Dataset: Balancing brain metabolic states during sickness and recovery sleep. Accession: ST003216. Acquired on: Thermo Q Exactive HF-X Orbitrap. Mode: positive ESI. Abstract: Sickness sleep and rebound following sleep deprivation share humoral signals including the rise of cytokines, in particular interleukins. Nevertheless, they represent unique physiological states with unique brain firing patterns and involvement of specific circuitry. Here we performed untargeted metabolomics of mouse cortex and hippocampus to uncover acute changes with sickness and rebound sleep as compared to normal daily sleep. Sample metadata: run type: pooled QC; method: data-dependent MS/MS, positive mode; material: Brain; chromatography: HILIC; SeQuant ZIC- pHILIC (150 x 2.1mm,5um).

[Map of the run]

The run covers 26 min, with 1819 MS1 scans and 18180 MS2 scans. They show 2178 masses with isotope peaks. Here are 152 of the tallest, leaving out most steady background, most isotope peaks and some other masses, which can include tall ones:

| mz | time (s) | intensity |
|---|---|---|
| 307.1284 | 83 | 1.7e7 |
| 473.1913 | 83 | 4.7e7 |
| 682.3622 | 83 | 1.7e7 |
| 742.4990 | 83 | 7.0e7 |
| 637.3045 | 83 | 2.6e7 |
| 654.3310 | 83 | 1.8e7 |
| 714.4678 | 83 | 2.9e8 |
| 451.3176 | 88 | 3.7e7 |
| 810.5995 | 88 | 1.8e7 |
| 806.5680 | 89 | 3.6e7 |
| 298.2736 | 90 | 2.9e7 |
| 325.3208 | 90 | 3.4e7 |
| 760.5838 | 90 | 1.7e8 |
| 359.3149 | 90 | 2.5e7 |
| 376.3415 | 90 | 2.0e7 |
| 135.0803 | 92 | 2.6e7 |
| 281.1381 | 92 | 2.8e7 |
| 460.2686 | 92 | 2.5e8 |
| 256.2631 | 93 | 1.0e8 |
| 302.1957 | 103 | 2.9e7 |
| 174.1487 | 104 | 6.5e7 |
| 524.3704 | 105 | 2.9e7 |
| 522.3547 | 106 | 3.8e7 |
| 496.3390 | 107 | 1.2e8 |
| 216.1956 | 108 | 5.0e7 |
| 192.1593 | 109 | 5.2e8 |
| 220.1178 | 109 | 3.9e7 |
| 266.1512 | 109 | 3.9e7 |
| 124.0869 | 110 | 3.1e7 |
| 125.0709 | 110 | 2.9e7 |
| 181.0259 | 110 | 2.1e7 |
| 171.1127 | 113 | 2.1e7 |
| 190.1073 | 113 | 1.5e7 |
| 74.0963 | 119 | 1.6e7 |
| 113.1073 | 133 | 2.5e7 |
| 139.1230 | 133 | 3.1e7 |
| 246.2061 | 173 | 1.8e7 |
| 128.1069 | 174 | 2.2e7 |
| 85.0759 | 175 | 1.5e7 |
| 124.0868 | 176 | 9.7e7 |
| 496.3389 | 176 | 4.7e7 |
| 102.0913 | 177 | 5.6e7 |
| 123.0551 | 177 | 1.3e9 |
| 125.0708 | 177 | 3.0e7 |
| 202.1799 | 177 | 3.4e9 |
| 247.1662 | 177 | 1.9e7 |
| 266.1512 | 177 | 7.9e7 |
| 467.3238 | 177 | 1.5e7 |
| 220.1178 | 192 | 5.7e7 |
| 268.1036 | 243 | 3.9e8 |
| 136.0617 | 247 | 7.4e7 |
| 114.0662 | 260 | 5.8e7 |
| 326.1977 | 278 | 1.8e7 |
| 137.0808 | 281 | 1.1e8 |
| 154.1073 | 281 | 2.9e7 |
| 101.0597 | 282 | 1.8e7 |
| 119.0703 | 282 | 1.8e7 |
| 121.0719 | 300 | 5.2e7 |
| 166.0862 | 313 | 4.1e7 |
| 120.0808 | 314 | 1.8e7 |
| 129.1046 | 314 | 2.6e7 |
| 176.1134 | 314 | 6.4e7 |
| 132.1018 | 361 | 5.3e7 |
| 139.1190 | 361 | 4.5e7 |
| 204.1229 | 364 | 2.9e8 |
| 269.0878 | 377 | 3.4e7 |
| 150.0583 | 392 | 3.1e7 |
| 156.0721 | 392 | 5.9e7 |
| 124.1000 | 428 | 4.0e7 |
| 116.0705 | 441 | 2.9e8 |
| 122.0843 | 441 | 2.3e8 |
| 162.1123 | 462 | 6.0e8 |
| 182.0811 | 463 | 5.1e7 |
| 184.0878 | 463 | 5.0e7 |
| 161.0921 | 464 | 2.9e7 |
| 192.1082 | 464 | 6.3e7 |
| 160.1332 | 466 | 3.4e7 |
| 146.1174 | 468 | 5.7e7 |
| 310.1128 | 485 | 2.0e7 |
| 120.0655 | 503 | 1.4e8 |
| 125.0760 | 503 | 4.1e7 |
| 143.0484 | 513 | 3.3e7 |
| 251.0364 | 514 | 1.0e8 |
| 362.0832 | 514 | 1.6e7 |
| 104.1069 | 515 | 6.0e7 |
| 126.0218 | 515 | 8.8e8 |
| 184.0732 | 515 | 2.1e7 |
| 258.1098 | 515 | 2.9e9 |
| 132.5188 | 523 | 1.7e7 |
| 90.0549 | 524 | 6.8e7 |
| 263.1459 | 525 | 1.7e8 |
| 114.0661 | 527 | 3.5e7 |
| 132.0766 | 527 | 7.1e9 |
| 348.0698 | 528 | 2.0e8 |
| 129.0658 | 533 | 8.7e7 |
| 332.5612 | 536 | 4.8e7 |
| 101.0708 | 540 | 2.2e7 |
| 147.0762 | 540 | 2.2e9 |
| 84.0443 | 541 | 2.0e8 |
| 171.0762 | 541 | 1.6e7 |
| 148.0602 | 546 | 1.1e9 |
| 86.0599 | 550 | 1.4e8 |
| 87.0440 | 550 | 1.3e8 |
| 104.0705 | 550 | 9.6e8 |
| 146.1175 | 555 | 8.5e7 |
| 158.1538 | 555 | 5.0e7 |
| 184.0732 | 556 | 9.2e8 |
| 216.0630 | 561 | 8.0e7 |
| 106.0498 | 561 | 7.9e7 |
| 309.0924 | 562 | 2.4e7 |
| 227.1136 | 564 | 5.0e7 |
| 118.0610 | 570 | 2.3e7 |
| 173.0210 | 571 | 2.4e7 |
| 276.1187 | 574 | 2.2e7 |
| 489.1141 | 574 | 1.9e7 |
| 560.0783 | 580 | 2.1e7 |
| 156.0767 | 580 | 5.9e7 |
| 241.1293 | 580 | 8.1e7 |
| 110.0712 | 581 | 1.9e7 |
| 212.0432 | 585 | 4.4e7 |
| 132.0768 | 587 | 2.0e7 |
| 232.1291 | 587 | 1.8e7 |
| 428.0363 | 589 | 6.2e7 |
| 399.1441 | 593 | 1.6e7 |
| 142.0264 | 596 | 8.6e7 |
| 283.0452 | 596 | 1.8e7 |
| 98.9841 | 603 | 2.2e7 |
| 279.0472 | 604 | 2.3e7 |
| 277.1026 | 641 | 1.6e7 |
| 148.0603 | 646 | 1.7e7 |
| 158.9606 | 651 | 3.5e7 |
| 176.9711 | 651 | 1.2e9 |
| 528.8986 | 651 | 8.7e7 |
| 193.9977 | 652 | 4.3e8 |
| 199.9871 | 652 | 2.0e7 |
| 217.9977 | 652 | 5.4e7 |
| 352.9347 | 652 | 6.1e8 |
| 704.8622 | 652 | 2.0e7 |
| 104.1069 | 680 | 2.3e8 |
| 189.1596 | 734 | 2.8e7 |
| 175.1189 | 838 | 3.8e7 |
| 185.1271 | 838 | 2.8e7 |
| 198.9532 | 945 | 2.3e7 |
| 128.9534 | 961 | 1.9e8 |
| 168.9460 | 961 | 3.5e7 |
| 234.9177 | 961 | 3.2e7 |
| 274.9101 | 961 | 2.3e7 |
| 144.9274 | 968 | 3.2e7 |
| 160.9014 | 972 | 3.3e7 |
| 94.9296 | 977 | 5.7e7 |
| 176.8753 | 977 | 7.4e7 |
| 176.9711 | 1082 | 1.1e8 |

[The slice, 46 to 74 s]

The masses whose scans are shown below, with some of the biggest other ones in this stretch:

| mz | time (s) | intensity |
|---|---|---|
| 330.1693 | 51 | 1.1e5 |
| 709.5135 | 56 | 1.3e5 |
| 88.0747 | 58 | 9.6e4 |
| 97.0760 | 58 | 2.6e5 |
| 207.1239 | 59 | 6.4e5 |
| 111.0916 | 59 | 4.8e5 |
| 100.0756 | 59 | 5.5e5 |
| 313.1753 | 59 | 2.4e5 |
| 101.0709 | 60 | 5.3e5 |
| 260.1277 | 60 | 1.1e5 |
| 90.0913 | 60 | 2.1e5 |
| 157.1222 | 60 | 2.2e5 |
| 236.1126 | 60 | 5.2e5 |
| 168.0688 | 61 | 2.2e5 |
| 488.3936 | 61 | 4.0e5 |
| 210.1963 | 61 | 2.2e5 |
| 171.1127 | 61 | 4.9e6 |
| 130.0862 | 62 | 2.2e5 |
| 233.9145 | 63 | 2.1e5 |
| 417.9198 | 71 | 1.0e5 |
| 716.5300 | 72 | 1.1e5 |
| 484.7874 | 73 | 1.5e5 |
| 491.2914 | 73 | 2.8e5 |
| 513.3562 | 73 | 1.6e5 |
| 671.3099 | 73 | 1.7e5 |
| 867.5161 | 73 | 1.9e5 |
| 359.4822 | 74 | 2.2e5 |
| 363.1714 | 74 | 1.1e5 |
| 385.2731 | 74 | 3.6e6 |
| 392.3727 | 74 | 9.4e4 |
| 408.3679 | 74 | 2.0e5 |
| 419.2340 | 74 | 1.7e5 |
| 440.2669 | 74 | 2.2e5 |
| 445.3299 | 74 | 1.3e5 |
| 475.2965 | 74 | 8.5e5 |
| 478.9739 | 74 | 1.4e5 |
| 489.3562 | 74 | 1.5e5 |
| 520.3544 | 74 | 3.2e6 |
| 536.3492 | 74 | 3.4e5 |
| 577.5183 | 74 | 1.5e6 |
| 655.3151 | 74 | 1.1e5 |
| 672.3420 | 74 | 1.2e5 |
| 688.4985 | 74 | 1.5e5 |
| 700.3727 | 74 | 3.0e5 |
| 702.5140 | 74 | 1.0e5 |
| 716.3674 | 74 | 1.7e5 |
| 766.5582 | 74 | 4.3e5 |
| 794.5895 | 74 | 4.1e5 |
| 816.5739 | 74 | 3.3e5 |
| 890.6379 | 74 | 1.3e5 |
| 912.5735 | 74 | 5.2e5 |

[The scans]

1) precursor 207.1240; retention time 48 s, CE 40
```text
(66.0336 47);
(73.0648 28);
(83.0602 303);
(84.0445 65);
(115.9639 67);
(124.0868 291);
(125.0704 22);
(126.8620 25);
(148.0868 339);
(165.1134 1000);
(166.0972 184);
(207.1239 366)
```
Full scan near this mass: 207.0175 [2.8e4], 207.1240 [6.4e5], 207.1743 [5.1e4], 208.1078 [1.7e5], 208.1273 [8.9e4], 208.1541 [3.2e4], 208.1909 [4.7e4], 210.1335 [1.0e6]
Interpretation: Ion formula C10H15N4O+; adduct and structure open.
Peaks:
  66.0336 C4H4N+
  83.0602 C4H7N2+
  84.0445 C4H6NO+
  124.0868 C6H10N3+ loss of C4H5NO
  148.0868 C8H10N3+ loss of C2H5NO
  165.1134 C8H13N4+ loss of C2H2O
  166.0972 C8H12N3O+ loss of C2H3N
  207.1239 C10H15N4O+ precursor

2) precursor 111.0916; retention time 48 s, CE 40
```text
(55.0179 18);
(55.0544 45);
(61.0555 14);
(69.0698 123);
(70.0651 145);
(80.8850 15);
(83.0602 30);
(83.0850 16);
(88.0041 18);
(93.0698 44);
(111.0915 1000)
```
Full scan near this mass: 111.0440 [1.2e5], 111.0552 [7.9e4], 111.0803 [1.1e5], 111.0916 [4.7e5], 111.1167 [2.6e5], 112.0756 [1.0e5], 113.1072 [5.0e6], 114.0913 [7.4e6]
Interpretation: Ion formula C6H11N2+; adduct and structure open.
Peaks:
  55.0544 C4H7+ loss of C2H4N2
  69.0698 C5H9+ loss of CH2N2
  70.0651 C4H8N+ loss of C2H3N
  83.0602 C4H7N2+ loss of C2H4
  111.0915 C6H11N2+ precursor

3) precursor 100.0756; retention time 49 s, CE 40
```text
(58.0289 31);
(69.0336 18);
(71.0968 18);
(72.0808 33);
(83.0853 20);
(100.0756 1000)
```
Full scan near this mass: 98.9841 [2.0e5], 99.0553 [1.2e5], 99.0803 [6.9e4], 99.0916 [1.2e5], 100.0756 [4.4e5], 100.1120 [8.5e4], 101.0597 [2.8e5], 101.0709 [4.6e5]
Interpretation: Ion formula C5H10NO+; adduct and structure open.
Peaks:
  58.0289 C2H4NO+ loss of C3H6
  69.0336 C4H5O+ loss of CH5N
  72.0808 C4H10N+ loss of CO
  100.0756 C5H10NO+ precursor

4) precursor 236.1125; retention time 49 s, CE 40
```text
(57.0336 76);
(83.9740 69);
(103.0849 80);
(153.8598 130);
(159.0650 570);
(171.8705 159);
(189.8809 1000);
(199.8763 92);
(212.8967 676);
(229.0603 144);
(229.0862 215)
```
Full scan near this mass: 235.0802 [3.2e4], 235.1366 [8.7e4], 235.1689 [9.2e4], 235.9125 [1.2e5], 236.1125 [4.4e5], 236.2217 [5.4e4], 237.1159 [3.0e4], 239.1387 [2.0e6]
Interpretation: Ion formula C9H18NO6+; adduct and structure open. Some main peaks are unassigned, so the spectrum may be mixed.

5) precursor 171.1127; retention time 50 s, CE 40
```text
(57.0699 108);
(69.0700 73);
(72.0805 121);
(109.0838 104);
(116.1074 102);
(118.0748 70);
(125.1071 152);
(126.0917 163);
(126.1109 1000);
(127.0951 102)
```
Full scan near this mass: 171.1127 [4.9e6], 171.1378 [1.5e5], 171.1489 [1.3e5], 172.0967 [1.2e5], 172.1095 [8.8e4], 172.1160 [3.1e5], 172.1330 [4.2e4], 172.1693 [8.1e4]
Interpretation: Ion C8H15N2O2+, likely [M+H]+ of C8H14N2O2; structure open. Some main peaks are unassigned, so the spectrum may be mixed.

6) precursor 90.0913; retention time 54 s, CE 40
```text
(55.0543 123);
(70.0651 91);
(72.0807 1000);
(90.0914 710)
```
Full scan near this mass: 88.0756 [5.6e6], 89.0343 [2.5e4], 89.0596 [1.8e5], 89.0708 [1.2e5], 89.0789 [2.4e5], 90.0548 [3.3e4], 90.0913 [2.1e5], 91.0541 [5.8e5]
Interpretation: Ion formula C4H12NO+; adduct and structure open. Class: Organonitrogen compounds. Possibly formed in the source.
Peaks:
  55.0543 C4H7+ loss of H2O + NH3
  72.0807 C4H10N+ loss of H2O
  90.0914 C4H12NO+ precursor

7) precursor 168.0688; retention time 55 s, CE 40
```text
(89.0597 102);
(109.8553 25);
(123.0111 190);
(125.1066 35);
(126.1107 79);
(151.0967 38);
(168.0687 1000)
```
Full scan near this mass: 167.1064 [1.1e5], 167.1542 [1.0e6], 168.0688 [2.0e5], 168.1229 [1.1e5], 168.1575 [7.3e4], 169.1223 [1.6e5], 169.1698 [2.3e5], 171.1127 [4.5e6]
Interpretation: Best ion formula, uncertain: C5H14NO3S+. The spectrum may be mixed.
Peaks:
  89.0597 C4H9O2+ loss of CH5NOS
  123.0111 C3H7O3S+ loss of C2H7N
  168.0687 C5H14NO3S+ precursor

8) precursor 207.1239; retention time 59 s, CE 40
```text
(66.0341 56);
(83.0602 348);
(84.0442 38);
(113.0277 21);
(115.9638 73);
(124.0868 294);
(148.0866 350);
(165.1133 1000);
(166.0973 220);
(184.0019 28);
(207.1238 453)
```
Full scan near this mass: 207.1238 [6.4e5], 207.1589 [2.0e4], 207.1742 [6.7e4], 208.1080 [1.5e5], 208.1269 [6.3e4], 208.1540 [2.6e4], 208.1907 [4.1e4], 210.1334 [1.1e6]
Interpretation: Ion formula C10H15N4O+; adduct and structure open.
Peaks:
  66.0341 C4H4N+
  83.0602 C4H7N2+
  124.0868 C6H10N3+ loss of C4H5NO
  148.0866 C8H10N3+ loss of C2H5NO
  165.1133 C8H13N4+ loss of C2H2O
  166.0973 C8H12N3O+ loss of C2H3N
  207.1238 C10H15N4O+ precursor

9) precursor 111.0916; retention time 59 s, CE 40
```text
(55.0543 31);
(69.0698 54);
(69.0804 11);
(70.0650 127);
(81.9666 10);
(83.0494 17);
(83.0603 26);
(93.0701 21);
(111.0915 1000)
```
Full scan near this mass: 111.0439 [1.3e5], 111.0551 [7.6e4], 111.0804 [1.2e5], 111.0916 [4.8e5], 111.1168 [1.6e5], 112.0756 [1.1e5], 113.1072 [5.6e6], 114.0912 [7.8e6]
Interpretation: Ion formula C6H11N2+; adduct and structure open.
Peaks:
  55.0543 C4H7+ loss of C2H4N2
  69.0698 C5H9+ loss of CH2N2
  70.0650 C4H8N+ loss of C2H3N
  83.0603 C4H7N2+ loss of C2H4
  111.0915 C6H11N2+ precursor

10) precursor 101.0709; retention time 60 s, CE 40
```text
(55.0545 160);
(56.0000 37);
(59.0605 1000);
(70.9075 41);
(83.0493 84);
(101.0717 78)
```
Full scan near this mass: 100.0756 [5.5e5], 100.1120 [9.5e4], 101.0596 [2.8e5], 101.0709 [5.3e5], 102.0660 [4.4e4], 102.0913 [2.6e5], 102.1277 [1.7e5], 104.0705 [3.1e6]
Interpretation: Ion C4H9N2O+, likely [M+H]+ of C4H8N2O; structure open.
Peaks:
  59.0605 C2H7N2+ loss of C2H2O
  101.0717 C4H9N2O+ precursor

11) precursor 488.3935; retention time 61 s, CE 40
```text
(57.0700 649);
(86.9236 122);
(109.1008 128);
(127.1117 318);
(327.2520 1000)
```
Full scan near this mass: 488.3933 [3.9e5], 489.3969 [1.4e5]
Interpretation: Best ion formula, uncertain: C27H54NO6+.
Peaks:
  57.0700 C4H9+
  109.1008 C8H13+
  127.1117 C8H15O+
  327.2520 C19H35O4+

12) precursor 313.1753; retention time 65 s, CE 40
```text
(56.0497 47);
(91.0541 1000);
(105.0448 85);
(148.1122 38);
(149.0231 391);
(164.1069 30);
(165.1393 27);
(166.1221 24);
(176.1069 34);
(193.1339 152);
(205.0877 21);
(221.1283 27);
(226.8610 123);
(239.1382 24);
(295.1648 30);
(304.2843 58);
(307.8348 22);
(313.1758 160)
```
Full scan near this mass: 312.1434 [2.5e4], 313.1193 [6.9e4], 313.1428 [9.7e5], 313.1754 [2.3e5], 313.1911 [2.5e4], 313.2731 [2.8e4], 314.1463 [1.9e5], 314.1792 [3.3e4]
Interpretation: Ranked ion formulas (unconfirmed): C15H25N2O5+ 0.95. If right, neutral C15H24N2O5, [M+H]+. If C15H25N2O5+: fragments: 193.1339 C11H17N2O+, 149.0231 C8H5O3+, 105.0448 C6H5N2+, 91.0541 C7H7+, 56.0497 C3H6N+. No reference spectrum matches. The spectrum may be mixed.

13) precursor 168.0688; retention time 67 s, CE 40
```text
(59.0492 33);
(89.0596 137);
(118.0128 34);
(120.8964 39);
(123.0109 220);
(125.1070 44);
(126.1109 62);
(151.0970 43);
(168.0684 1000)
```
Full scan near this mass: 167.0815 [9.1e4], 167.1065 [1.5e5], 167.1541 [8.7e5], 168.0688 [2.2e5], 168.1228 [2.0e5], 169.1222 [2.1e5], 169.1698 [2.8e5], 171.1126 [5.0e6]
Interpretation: Best ion formula, uncertain: C5H14NO3S+. The spectrum may be mixed.
Peaks:
  59.0492 C3H7O+
  89.0596 C4H9O2+ loss of CH5NOS
  123.0109 C3H7O3S+ loss of C2H7N
  168.0684 C5H14NO3S+ precursor

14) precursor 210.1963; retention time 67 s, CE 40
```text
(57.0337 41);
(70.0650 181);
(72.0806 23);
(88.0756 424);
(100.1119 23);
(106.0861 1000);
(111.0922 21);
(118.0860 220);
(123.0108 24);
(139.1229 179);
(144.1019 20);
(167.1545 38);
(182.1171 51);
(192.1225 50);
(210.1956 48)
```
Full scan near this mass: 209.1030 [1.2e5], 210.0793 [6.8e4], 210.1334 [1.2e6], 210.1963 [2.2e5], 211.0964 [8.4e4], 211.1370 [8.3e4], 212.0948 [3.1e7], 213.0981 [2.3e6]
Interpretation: Ion formula C12H24N3+; adduct and structure open. This ion alone may not settle the call. Some main peaks are unassigned, so the spectrum may be mixed. The spectrum may be mixed.

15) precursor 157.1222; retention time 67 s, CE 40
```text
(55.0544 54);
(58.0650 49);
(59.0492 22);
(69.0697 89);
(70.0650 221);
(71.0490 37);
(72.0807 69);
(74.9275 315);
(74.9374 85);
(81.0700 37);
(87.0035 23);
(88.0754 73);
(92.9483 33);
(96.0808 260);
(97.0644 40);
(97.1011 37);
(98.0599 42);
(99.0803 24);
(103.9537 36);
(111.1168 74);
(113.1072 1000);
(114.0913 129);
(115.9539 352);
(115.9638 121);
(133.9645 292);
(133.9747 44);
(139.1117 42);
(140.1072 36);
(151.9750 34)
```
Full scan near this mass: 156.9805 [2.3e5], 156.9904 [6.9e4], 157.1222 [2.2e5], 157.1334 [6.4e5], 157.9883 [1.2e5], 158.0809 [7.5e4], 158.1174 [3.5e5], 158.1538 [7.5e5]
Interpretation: Small ions: 114.0913 C6H12NO+, 113.1072 C6H13N2+, 111.1168 C8H15+, 96.0808 C6H10N+, 88.0754 C4H10NO+, 69.0697 C5H9+, 55.0544 C4H7+. Formula: undetermined. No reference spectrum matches. The spectrum may be mixed.

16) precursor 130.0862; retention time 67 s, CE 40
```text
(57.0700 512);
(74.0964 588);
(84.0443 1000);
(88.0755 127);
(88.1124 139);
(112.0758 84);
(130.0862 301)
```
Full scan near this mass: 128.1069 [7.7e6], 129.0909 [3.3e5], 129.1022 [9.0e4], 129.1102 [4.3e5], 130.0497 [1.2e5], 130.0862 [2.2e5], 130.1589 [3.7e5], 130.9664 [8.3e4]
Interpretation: Ion C6H12NO2+, likely [M+H]+ of C6H11NO2; structure open. The spectrum may be mixed.
Peaks:
  57.0700 C4H9+ loss of C2H3NO2
  74.0964 C4H12N+ loss of C2O2
  84.0443 C4H6NO+ loss of C2H6O
  88.0755 C4H10NO+ loss of C2H2O
  112.0758 C6H10NO+ loss of H2O
  130.0862 C6H12NO2+ precursor

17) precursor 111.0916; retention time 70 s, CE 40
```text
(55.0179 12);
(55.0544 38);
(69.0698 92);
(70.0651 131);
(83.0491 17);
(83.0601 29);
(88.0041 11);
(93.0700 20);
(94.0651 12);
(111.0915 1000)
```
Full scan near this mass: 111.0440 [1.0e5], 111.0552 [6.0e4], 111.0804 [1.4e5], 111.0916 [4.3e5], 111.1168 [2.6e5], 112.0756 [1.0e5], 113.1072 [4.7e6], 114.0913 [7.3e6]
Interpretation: Ion formula C6H11N2+; adduct and structure open.
Peaks:
  55.0544 C4H7+ loss of C2H4N2
  69.0698 C5H9+ loss of CH2N2
  70.0651 C4H8N+ loss of C2H3N
  83.0601 C4H7N2+ loss of C2H4
  94.0651 C6H8N+ loss of NH3
  111.0915 C6H11N2+ precursor

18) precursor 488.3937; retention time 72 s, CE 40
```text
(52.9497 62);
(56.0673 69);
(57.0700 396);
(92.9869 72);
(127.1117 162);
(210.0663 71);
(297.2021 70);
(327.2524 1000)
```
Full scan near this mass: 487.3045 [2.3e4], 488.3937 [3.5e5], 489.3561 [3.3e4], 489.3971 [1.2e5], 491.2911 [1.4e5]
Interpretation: Best ion formula, uncertain: C27H54NO6+.
Peaks:
  57.0700 C4H9+
  127.1117 C8H15O+
  327.2524 C19H35O4+

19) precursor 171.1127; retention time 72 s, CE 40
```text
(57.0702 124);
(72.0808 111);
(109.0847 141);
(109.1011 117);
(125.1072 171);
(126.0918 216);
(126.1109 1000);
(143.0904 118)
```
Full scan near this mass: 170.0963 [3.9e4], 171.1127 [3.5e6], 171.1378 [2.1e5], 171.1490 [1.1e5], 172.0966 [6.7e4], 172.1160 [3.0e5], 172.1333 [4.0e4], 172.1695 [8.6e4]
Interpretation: Ion C8H15N2O2+, likely [M+H]+ of C8H14N2O2; structure open. Some main peaks are unassigned, so the spectrum may be mixed.

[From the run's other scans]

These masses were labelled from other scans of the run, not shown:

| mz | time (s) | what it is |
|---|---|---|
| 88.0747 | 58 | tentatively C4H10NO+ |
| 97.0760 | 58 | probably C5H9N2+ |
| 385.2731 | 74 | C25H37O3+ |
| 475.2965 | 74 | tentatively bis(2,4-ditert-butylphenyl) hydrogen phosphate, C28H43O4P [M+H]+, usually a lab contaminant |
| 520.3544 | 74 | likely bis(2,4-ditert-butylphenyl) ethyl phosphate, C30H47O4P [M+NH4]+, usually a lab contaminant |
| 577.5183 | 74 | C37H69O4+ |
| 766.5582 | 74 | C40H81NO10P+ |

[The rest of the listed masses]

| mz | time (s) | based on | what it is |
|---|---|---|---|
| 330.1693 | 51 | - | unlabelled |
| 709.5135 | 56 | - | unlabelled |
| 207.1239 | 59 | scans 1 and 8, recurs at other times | C10H15N4O+ (perhaps background, or a peak's tail) |
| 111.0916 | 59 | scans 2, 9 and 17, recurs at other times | C6H11N2+ (perhaps background, or a peak's tail) |
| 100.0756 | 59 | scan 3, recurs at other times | C5H10NO+ (perhaps background, or a peak's tail) |
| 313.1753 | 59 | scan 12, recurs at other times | unlabelled (perhaps background, or a peak's tail) |
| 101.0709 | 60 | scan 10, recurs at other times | probably C4H8N2O [M+H]+ (perhaps background, or a peak's tail) |
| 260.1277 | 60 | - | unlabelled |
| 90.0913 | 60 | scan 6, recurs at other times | C4H12NO+ (perhaps background, or a peak's tail) |
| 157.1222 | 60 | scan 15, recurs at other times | unlabelled (perhaps background, or a peak's tail) |
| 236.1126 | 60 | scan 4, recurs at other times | probably C9H18NO6+ (the spectrum may be mixed) (perhaps background, or a peak's tail) |
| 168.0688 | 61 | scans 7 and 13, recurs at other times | tentatively C5H14NO3S+ (the spectrum may be mixed) (perhaps background, or a peak's tail) |
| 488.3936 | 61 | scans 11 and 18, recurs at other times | tentatively C27H54NO6+ (perhaps background, or a peak's tail) |
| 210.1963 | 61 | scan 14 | probably C12H24N3+ (the spectrum may be mixed) |
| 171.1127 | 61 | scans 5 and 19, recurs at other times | probably C8H14N2O2 [M+H]+ (the spectrum may be mixed) (perhaps background, or a peak's tail) |
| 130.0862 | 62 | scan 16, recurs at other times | probably C6H11NO2 [M+H]+ (the spectrum may be mixed) (perhaps background, or a peak's tail) |
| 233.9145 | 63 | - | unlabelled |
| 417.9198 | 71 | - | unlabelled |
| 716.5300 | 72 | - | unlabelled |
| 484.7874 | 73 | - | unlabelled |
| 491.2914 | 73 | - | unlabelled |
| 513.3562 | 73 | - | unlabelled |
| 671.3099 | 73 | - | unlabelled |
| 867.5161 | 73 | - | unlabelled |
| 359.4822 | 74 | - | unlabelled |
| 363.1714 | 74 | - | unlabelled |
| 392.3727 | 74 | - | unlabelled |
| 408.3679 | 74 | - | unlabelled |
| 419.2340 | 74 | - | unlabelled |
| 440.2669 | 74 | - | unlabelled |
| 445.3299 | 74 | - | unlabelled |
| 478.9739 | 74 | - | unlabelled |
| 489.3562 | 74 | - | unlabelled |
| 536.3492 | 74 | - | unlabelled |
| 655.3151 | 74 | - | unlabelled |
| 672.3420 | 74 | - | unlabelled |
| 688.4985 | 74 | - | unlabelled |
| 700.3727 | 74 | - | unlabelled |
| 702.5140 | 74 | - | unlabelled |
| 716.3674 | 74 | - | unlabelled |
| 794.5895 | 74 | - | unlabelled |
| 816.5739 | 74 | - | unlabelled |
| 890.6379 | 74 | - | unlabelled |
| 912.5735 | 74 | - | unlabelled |